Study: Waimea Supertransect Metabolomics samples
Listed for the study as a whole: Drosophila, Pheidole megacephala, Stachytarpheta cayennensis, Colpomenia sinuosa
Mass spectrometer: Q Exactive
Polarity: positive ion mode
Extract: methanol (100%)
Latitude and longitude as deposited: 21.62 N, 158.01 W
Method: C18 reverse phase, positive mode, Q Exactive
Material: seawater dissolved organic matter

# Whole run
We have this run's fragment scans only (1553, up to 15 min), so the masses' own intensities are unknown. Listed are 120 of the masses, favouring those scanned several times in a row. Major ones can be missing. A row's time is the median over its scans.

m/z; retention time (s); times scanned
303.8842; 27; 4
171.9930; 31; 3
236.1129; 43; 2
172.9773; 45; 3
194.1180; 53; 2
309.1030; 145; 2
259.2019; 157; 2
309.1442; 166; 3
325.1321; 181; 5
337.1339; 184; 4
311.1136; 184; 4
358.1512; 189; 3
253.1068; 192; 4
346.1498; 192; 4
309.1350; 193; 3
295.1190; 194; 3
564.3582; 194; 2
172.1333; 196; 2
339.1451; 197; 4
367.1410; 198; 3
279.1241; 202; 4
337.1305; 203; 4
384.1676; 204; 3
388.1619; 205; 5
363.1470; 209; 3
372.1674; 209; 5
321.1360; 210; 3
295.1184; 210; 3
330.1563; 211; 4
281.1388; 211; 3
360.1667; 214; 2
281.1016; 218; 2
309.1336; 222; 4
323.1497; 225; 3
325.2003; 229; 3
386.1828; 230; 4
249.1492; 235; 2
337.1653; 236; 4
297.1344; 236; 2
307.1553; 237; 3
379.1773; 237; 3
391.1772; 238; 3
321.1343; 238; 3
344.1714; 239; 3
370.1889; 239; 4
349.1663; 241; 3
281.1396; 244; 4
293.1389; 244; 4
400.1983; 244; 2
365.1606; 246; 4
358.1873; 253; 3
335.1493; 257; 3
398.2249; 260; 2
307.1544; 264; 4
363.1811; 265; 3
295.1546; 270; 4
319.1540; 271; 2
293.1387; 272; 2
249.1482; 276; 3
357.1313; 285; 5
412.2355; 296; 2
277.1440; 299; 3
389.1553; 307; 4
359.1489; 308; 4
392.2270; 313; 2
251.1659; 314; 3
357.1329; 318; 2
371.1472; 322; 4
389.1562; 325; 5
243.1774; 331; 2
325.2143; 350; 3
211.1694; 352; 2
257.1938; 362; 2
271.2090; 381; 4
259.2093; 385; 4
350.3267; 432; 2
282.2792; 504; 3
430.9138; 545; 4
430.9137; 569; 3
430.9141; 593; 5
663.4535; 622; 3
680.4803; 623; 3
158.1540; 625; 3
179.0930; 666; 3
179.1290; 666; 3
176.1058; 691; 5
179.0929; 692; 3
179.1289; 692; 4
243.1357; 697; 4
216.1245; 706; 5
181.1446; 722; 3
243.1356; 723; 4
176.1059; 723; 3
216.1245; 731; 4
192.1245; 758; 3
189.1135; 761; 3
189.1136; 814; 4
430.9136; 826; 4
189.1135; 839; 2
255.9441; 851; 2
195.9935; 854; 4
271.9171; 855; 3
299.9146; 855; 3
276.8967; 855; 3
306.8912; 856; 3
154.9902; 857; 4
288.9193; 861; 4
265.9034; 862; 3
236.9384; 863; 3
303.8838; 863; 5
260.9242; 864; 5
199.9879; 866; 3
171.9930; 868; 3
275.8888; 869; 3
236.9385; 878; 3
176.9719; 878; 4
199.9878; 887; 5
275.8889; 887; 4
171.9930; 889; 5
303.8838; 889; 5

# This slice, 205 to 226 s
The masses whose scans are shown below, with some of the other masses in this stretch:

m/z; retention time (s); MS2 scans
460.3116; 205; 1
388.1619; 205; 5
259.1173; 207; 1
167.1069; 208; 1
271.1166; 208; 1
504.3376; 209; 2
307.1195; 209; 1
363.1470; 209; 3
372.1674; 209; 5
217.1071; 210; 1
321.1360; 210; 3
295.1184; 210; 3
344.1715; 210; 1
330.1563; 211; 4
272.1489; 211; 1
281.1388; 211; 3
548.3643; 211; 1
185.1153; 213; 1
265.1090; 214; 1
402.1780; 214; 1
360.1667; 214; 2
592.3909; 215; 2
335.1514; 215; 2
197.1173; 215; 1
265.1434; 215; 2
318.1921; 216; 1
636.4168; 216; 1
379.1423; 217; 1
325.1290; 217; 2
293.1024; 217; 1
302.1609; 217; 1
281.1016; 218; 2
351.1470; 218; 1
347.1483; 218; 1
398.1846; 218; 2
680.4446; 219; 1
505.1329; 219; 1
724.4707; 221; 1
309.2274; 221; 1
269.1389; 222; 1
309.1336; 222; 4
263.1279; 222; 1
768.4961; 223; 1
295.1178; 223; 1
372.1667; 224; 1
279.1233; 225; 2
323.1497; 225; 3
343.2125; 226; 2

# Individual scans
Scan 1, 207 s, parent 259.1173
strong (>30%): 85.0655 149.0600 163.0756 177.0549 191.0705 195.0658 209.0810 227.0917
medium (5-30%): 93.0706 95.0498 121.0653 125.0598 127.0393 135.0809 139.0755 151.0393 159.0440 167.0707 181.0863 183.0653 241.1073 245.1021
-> Ion C12H19O6+, likely [M+H]+ of C12H18O6; structure open.
Annotated peaks: m/z 85.0655 C5H9O+ | m/z 93.0706 C7H9+ | m/z 95.0498 C6H7O+ | m/z 121.0653 C8H9O+ | m/z 125.0598 C7H9O2+ | m/z 127.0393 C6H7O3+ | m/z 135.0809 C9H11O+ | m/z 139.0755 C8H11O2+ | m/z 149.0600 C9H9O2+ | m/z 159.0440 C10H7O2+ | m/z 163.0756 C10H11O2+ | m/z 167.0707 C9H11O3+ | m/z 177.0549 C10H9O3+ | m/z 181.0863 C10H13O3+ | m/z 183.0653 C9H11O4+ | m/z 191.0705 C11H11O3+ | m/z 195.0658 C10H11O4+ | m/z 209.0810 C11H13O4+ | m/z 227.0917 C11H15O5+ | m/z 241.1073 C12H17O5+ | m/z 245.1021 C11H17O6+

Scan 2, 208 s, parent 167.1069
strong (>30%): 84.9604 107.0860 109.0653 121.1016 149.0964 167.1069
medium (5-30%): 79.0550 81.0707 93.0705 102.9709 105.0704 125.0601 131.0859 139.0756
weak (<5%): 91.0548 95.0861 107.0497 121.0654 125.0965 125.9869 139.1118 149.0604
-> Ion formula C10H15O2+; adduct and structure open.
Annotated peaks: m/z 79.0550 C6H7+ | m/z 81.0707 C6H9+ | m/z 91.0548 C7H7+ | m/z 93.0705 C7H9+ | m/z 105.0704 C8H9+ | m/z 107.0497 C7H7O+ | m/z 107.0860 C8H11+ | m/z 109.0653 C7H9O+ | m/z 121.0654 C8H9O+ | m/z 121.1016 C9H13+ | m/z 125.0601 C7H9O2+ | m/z 125.0965 C8H13O+ | m/z 131.0859 C10H11+ | m/z 139.0756 C8H11O2+ | m/z 139.1118 C9H15O+ | m/z 149.0964 C10H13O+ | m/z 167.1069 C10H15O2+ precursor

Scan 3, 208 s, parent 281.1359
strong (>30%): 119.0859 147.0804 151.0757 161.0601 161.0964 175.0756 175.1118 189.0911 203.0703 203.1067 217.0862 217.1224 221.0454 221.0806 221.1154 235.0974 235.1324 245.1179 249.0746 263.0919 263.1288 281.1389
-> Tentative composition C15H21O5+.
Annotated peaks: m/z 119.0859 C9H11+ | m/z 147.0804 C10H11O+ | m/z 151.0757 C9H11O2+ | m/z 161.0601 C10H9O2+ | m/z 161.0964 C11H13O+ | m/z 175.0756 C11H11O2+ | m/z 175.1118 C12H15O+ | m/z 189.0911 C12H13O2+ | m/z 203.0703 C12H11O3+ | m/z 203.1067 C13H15O2+ | m/z 217.0862 C13H13O3+ | m/z 217.1224 C14H17O2+ | m/z 221.0806 C12H13O4+ | m/z 235.0974 C13H15O4+ | m/z 245.1179 C15H17O3+ | m/z 263.1288 C15H19O4+ | m/z 281.1389 C15H21O5+ precursor

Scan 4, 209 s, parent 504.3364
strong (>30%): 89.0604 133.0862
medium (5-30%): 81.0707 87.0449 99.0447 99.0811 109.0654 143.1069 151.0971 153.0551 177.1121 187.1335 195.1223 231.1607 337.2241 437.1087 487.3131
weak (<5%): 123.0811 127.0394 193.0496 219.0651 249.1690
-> Ion C22H50NO11+, likely [M+NH4]+ of C22H46O11; structure open.
Annotated peaks: m/z 81.0707 C6H9+ | m/z 87.0449 C4H7O2+ | m/z 89.0604 C4H9O2+ | m/z 99.0447 C5H7O2+ | m/z 99.0811 C6H11O+ | m/z 109.0654 C7H9O+ | m/z 123.0811 C8H11O+ | m/z 127.0394 C6H7O3+ | m/z 133.0862 C6H13O3+ | m/z 143.1069 C8H15O2+ | m/z 151.0971 C6H15O4+ | m/z 153.0551 C8H9O3+ | m/z 177.1121 C8H17O4+ | m/z 187.1335 C10H19O3+ | m/z 193.0496 C10H9O4+ | m/z 219.0651 C12H11O4+ | m/z 231.1607 C12H23O4+ | m/z 487.3131 C22H47O11+

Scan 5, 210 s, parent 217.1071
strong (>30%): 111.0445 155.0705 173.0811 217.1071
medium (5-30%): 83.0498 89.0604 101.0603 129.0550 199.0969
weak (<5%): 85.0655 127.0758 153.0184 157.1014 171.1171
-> [M+H]+ of C10H16O5; best candidate, uncertain: Lactone G (AA-DEG), O=C1CCCCC(=O)OCCOCCO1.
Candidates for C10H16O5 [M+H]+, with the chance of each: 0.62 Lactone G (AA-DEG), O=C1CCCCC(=O)OCCOCCO1 | 0.38 something else
Annotated peaks: m/z 83.0498 C5H7O+ | m/z 89.0604 C4H9O2+ | m/z 101.0603 C5H9O2+ | m/z 111.0445 C6H7O2+ | m/z 127.0758 C7H11O2+ | m/z 129.0550 C6H9O3+ | m/z 155.0705 C8H11O3+ | m/z 173.0811 C8H13O4+ | m/z 199.0969 C10H15O4+ | m/z 217.1071 C10H17O5+ precursor

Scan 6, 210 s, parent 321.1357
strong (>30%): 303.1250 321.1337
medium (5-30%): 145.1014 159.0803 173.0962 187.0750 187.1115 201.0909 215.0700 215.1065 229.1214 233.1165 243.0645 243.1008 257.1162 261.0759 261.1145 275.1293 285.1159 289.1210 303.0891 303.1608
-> Ion C17H21O6+, likely [M+H]+ of C17H20O6; structure open.
Annotated peaks: m/z 145.1014 C11H13+ | m/z 159.0803 C11H11O+ | m/z 173.0962 C12H13O+ | m/z 187.1115 C13H15O+ | m/z 201.0909 C13H13O2+ | m/z 215.1065 C14H15O2+ | m/z 261.0759 C14H13O5+ | m/z 275.1293 C16H19O4+ | m/z 303.1250 C17H19O5+ | m/z 321.1337 C17H21O6+ precursor

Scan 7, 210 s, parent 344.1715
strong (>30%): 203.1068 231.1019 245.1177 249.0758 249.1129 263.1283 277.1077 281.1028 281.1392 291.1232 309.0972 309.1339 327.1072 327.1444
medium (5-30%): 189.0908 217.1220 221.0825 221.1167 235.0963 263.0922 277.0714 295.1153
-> Ion C16H26NO7+, likely [M+NH4]+ of C16H22O7; structure open.
Annotated peaks: m/z 189.0908 C12H13O2+ | m/z 203.1068 C13H15O2+ | m/z 231.1019 C14H15O3+ | m/z 245.1177 C15H17O3+ | m/z 249.0758 C13H13O5+ | m/z 249.1129 C14H17O4+ | m/z 263.0922 C14H15O5+ | m/z 263.1283 C15H19O4+ | m/z 277.1077 C15H17O5+ | m/z 281.1028 C14H17O6+ | m/z 281.1392 C15H21O5+ | m/z 291.1232 C16H19O5+ | m/z 309.1339 C16H21O6+ | m/z 327.1444 C16H23O7+

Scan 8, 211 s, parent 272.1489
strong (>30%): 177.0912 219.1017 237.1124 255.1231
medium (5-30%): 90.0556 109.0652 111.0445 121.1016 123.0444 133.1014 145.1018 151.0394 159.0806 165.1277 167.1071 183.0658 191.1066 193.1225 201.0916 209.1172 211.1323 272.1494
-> Ion formula C13H22NO5+; adduct and structure open.
Annotated peaks: m/z 109.0652 C7H9O+ | m/z 111.0445 C6H7O2+ | m/z 121.1016 C9H13+ | m/z 123.0444 C7H7O2+ | m/z 133.1014 C10H13+ | m/z 145.1018 C11H13+ | m/z 159.0806 C11H11O+ | m/z 165.1277 C11H17O+ | m/z 167.1071 C10H15O2+ | m/z 177.0912 C11H13O2+ | m/z 183.0658 C9H11O4+ | m/z 191.1066 C12H15O2+ | m/z 193.1225 C12H17O2+ | m/z 201.0916 C13H13O2+ | m/z 209.1172 C12H17O3+ | m/z 219.1017 C13H15O3+ | m/z 237.1124 C13H17O4+ | m/z 255.1231 C13H19O5+ | m/z 272.1494 C13H22NO5+ precursor

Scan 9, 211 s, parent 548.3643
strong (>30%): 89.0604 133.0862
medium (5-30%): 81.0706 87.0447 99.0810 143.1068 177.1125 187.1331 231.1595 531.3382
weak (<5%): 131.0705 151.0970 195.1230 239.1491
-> Ion C24H54NO12+, likely [M+NH4]+ of C24H50O12; structure open. Likely class: Organooxygen compounds.
Annotated peaks: m/z 81.0706 C6H9+ | m/z 87.0447 C4H7O2+ | m/z 89.0604 C4H9O2+ | m/z 99.0810 C6H11O+ | m/z 131.0705 C6H11O3+ | m/z 133.0862 C6H13O3+ | m/z 143.1068 C8H15O2+ | m/z 151.0970 C6H15O4+ | m/z 177.1125 C8H17O4+ | m/z 187.1331 C10H19O3+ | m/z 195.1230 C8H19O5+ | m/z 231.1595 C12H23O4+ | m/z 239.1491 C10H23O6+ | m/z 531.3382 C24H51O12+

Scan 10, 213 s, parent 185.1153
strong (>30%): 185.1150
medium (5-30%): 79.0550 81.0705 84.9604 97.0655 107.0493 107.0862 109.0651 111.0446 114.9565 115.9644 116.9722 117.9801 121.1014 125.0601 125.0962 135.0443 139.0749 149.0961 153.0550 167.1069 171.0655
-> Tentative composition C8H18NaO3+. Another ion of the same compound would help confirm this.

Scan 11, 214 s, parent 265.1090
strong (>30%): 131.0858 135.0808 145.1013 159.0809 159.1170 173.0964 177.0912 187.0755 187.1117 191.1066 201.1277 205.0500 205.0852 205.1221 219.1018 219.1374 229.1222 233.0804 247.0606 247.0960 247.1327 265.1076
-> Probably not a sample metabolite as such: calcium adduct ion, CaC11H22O3Na+.

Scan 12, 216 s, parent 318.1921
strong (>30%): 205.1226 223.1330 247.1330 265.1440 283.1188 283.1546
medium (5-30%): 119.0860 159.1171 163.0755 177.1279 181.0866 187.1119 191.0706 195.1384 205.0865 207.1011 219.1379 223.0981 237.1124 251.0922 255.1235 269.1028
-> Ion C15H28NO6+, likely [M+NH4]+ of C15H24O6; structure open.
Annotated peaks: m/z 119.0860 C9H11+ | m/z 159.1171 C12H15+ | m/z 163.0755 C10H11O2+ | m/z 177.1279 C12H17O+ | m/z 187.1119 C13H15O+ | m/z 195.1384 C12H19O2+ | m/z 205.0865 C12H13O3+ | m/z 205.1226 C13H17O2+ | m/z 219.1379 C14H19O2+ | m/z 223.0981 C12H15O4+ | m/z 223.1330 C13H19O3+ | m/z 237.1124 C13H17O4+ | m/z 247.1330 C15H19O3+ | m/z 255.1235 C13H19O5+ | m/z 265.1440 C15H21O4+ | m/z 283.1546 C15H23O5+

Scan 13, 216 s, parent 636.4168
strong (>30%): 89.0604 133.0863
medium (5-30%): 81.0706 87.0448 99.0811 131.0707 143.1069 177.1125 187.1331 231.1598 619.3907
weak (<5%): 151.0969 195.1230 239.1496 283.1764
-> Ion C28H62NO14+, likely [M+NH4]+ of C28H58O14; structure open.
Annotated peaks: m/z 81.0706 C6H9+ | m/z 87.0448 C4H7O2+ | m/z 89.0604 C4H9O2+ | m/z 99.0811 C6H11O+ | m/z 131.0707 C6H11O3+ | m/z 133.0863 C6H13O3+ | m/z 143.1069 C8H15O2+ | m/z 177.1125 C8H17O4+ | m/z 187.1331 C10H19O3+ | m/z 231.1598 C12H23O4+ | m/z 239.1496 C10H23O6+ | m/z 619.3907 C28H59O14+

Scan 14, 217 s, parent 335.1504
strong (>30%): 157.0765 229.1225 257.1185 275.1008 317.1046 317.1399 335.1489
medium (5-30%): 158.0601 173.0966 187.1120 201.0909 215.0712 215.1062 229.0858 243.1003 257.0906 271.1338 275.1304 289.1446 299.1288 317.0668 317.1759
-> Ion formula C18H23O6+; adduct and structure open. This scan alone may not settle the call.
Annotated peaks: m/z 173.0966 C12H13O+ | m/z 187.1120 C13H15O+ | m/z 201.0909 C13H13O2+ | m/z 215.0712 C13H11O3+ | m/z 229.0858 C14H13O3+ | m/z 229.1225 C15H17O2+ | m/z 257.1185 C16H17O3+ | m/z 271.1338 C17H19O3+ | m/z 289.1446 C17H21O4+ | m/z 299.1288 C18H19O4+ | m/z 317.1399 C18H21O5+ | m/z 335.1489 C18H23O6+ precursor

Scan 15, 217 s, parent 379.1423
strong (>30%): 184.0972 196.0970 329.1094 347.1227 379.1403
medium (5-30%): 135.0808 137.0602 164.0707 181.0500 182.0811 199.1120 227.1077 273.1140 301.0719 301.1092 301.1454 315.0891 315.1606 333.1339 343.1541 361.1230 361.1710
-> Small ions: 135.0808 C9H11O+.

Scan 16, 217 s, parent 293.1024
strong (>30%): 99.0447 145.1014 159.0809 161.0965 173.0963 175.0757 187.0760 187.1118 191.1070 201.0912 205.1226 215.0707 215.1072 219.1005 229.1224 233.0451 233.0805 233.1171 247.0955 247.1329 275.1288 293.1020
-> Probably not a sample metabolite as such: calcium adduct ion, CaC12H22O4Na+.

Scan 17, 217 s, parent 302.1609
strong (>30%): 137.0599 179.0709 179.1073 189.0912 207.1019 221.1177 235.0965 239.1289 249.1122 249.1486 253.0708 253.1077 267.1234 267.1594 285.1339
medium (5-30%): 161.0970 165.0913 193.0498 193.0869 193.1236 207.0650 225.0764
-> Ion C14H24NO6+, likely [M+NH4]+ of C14H20O6; structure open.
Annotated peaks: m/z 137.0599 C8H9O2+ | m/z 161.0970 C11H13O+ | m/z 165.0913 C10H13O2+ | m/z 179.1073 C11H15O2+ | m/z 189.0912 C12H13O2+ | m/z 193.0869 C11H13O3+ | m/z 193.1236 C12H17O2+ | m/z 207.0650 C11H11O4+ | m/z 207.1019 C12H15O3+ | m/z 221.1177 C13H17O3+ | m/z 225.0764 C11H13O5+ | m/z 235.0965 C13H15O4+ | m/z 239.1289 C13H19O4+ | m/z 249.1122 C14H17O4+ | m/z 253.1077 C13H17O5+ | m/z 267.1234 C14H19O5+ | m/z 285.1339 C14H21O6+

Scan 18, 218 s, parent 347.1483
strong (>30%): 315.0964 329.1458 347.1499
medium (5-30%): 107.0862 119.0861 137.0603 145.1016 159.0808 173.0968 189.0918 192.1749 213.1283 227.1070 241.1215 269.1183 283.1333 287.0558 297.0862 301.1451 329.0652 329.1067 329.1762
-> Tentative composition C19H23O6+.
Annotated peaks: m/z 107.0862 C8H11+ | m/z 119.0861 C9H11+ | m/z 137.0603 C8H9O2+ | m/z 145.1016 C11H13+ | m/z 159.0808 C11H11O+ | m/z 173.0968 C12H13O+ | m/z 189.0918 C12H13O2+ | m/z 213.1283 C15H17O+ | m/z 227.1070 C15H15O2+ | m/z 269.1183 C17H17O3+ | m/z 283.1333 C18H19O3+ | m/z 301.1451 C18H21O4+ | m/z 347.1499 C19H23O6+ precursor

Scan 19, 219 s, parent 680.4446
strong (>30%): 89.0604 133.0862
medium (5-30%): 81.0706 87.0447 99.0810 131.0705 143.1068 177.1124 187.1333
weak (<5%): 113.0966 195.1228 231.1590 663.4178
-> [M+NH4]+ of C30H62O15; a weak lead is OCCOCCOCCOCCOCCOCCOCCCCOCCOCCOCCOCCOCCOCCOCCO or something close to it.
Annotated peaks: m/z 81.0706 C6H9+ | m/z 87.0447 C4H7O2+ | m/z 89.0604 C4H9O2+ | m/z 99.0810 C6H11O+ | m/z 131.0705 C6H11O3+ | m/z 133.0862 C6H13O3+ | m/z 143.1068 C8H15O2+ | m/z 177.1124 C8H17O4+ | m/z 187.1333 C10H19O3+ | m/z 231.1590 C12H23O4+ | m/z 663.4178 C30H63O15+

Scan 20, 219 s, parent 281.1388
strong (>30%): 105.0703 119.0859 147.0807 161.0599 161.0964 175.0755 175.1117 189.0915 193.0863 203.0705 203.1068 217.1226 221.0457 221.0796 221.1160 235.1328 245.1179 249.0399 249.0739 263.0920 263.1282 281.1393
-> Ion C15H21O5+, likely [M+H]+ of C15H20O5; structure open.
Annotated peaks: m/z 105.0703 C8H9+ | m/z 119.0859 C9H11+ | m/z 147.0807 C10H11O+ | m/z 161.0599 C10H9O2+ | m/z 161.0964 C11H13O+ | m/z 175.0755 C11H11O2+ | m/z 175.1117 C12H15O+ | m/z 189.0915 C12H13O2+ | m/z 193.0863 C11H13O3+ | m/z 203.0705 C12H11O3+ | m/z 203.1068 C13H15O2+ | m/z 217.1226 C14H17O2+ | m/z 235.1328 C14H19O3+ | m/z 245.1179 C15H17O3+ | m/z 263.1282 C15H19O4+ | m/z 281.1393 C15H21O5+ precursor

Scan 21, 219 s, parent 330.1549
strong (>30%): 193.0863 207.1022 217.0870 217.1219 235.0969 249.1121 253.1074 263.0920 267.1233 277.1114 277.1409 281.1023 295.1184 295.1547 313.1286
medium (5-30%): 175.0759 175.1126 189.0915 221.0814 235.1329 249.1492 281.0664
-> Ion C15H24NO7+, likely [M+NH4]+ of C15H20O7; structure open.
Annotated peaks: m/z 175.0759 C11H11O2+ | m/z 175.1126 C12H15O+ | m/z 189.0915 C12H13O2+ | m/z 193.0863 C11H13O3+ | m/z 207.1022 C12H15O3+ | m/z 217.0870 C13H13O3+ | m/z 221.0814 C12H13O4+ | m/z 235.0969 C13H15O4+ | m/z 235.1329 C14H19O3+ | m/z 249.1121 C14H17O4+ | m/z 253.1074 C13H17O5+ | m/z 263.0920 C14H15O5+ | m/z 267.1233 C14H19O5+ | m/z 281.1023 C14H17O6+ | m/z 295.1184 C15H19O6+ | m/z 313.1286 C15H21O7+

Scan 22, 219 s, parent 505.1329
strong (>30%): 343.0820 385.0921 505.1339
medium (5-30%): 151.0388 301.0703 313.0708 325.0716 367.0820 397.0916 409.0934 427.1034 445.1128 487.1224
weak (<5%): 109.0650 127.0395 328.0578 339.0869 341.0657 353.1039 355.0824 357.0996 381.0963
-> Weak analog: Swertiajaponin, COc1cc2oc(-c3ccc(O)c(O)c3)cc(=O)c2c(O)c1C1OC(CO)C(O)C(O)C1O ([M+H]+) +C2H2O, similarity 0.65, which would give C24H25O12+. Tentative formulas, best first: C23H22N4NaO8+ 0.30. Precursor loses H2O to 487.1224, C2H4O2 to 445.1128, C6H10O5 to 343.0820, C6H12O6 to 325.0716.

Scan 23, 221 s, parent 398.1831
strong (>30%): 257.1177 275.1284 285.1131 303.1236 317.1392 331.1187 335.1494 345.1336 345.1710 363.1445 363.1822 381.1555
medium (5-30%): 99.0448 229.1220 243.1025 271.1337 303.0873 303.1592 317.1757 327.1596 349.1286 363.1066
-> Ion C19H28NO8+, likely [M+NH4]+ of C19H24O8; structure open.
Annotated peaks: m/z 99.0448 C5H7O2+ | m/z 257.1177 C16H17O3+ | m/z 271.1337 C17H19O3+ | m/z 275.1284 C16H19O4+ | m/z 285.1131 C17H17O4+ | m/z 303.0873 C16H15O6+ | m/z 303.1236 C17H19O5+ | m/z 303.1592 C18H23O4+ | m/z 317.1392 C18H21O5+ | m/z 331.1187 C18H19O6+ | m/z 335.1494 C18H23O6+ | m/z 345.1336 C19H21O6+ | m/z 349.1286 C18H21O7+ | m/z 363.1445 C19H23O7+ | m/z 381.1555 C19H25O8+

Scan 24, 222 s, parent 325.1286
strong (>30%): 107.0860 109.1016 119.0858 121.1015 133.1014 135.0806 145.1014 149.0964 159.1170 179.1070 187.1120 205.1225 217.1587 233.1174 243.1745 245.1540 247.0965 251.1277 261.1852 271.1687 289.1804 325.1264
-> Ion formula C16H21O7+; adduct and structure open.
Annotated peaks: m/z 107.0860 C8H11+ | m/z 109.1016 C8H13+ | m/z 119.0858 C9H11+ | m/z 121.1015 C9H13+ | m/z 133.1014 C10H13+ | m/z 135.0806 C9H11O+ | m/z 145.1014 C11H13+ | m/z 149.0964 C10H13O+ | m/z 159.1170 C12H15+ | m/z 179.1070 C11H15O2+ | m/z 187.1120 C13H15O+ | m/z 205.1225 C13H17O2+ | m/z 233.1174 C14H17O3+ | m/z 247.0965 C14H15O4+ | m/z 251.1277 C14H19O4+ | m/z 325.1264 C16H21O7+ precursor

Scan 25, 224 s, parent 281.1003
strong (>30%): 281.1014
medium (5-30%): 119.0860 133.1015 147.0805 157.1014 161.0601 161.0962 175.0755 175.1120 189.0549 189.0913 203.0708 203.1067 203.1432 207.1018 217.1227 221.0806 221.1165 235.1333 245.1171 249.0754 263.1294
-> Ion C12H18NaO6+, likely [M+Na]+ of C12H18O6; structure open.
Annotated peaks: m/z 119.0860 C9H11+ | m/z 133.1015 C10H13+ | m/z 147.0805 C10H11O+ | m/z 161.0601 C10H9O2+ | m/z 161.0962 C11H13O+ | m/z 175.0755 C11H11O2+ | m/z 189.0549 C11H9O3+ | m/z 189.0913 C12H13O2+ | m/z 203.0708 C12H11O3+ | m/z 207.1018 C12H15O3+ | m/z 221.0806 C12H13O4+ | m/z 281.1014 C12H18NaO6+ precursor

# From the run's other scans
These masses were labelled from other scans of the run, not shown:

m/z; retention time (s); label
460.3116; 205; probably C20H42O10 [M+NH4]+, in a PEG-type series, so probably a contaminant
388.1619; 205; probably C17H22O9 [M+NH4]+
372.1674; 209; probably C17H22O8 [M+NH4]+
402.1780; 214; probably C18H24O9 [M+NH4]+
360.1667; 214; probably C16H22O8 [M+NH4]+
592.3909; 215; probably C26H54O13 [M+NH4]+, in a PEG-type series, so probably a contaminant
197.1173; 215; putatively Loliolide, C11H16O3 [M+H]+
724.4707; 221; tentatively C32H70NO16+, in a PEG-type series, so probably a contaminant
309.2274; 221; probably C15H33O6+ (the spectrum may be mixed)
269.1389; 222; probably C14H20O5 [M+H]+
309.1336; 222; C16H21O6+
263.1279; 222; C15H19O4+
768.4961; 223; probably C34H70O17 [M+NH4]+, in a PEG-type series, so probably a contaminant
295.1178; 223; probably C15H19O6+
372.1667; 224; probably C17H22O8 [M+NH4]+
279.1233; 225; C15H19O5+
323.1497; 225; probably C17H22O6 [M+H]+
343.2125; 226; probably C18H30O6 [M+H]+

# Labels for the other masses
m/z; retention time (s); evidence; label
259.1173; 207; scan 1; probably C12H18O6 [M+H]+
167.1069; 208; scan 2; C10H15O2+
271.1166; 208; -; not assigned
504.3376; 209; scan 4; probably C22H46O11 [M+NH4]+, in a PEG-type series, so probably a contaminant
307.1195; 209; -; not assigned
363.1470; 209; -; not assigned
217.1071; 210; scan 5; tentatively Lactone G (AA-DEG), C10H16O5 [M+H]+, usually a lab contaminant
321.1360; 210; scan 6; probably C17H20O6 [M+H]+
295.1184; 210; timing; probably [M+H-H2O]+ of the molecule that gives 330.1563 (C15H20O7)
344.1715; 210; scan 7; probably C16H22O7 [M+NH4]+
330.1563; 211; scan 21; probably C15H20O7 [M+NH4]+
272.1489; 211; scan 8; C13H22NO5+
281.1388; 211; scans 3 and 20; probably C15H20O5 [M+H]+
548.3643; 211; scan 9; probably C24H50O12 [M+NH4]+, in a PEG-type series, so probably a contaminant
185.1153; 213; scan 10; tentatively C8H18NaO3+
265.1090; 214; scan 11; probably a calcium adduct ion
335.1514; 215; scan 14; probably C18H23O6+
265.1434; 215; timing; probably [M+H-2H2O]+ of the molecule that gives 318.1921 (C15H24O6)
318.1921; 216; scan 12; probably C15H24O6 [M+NH4]+
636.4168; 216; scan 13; probably C28H58O14 [M+NH4]+, in a PEG-type series, so probably a contaminant
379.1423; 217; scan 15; not assigned
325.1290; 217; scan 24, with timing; probably [M+H-H2O]+ of the molecule that gives 360.1667 (C16H22O8)
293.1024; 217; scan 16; probably a calcium adduct ion
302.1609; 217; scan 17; probably C14H20O6 [M+NH4]+
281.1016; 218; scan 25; probably C12H18O6 [M+Na]+
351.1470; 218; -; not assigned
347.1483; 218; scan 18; tentatively C19H23O6+
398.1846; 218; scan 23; probably C19H24O8 [M+NH4]+
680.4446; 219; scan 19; tentatively OCCOCCOCCOCCOCCOCCOCCCCOCCOCCOCCOCCOCCOCCOCCO or an isomer, C30H62O15 [M+NH4]+, usually a lab contaminant
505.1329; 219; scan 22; not assigned

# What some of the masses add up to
- At 211 s, 2 masses probably come from one molecule, C15H20O7: 330.1563 [M+NH4]+ and 295.1184 [M+H-H2O]+.
- At 214 s, 2 masses probably come from one molecule, C16H22O8: 360.1667 [M+NH4]+ and 325.1290 [M+H-H2O]+.
- At 216 s, 2 masses probably come from one molecule, C15H24O6: 318.1921 [M+NH4]+ and 265.1434 [M+H-2H2O]+.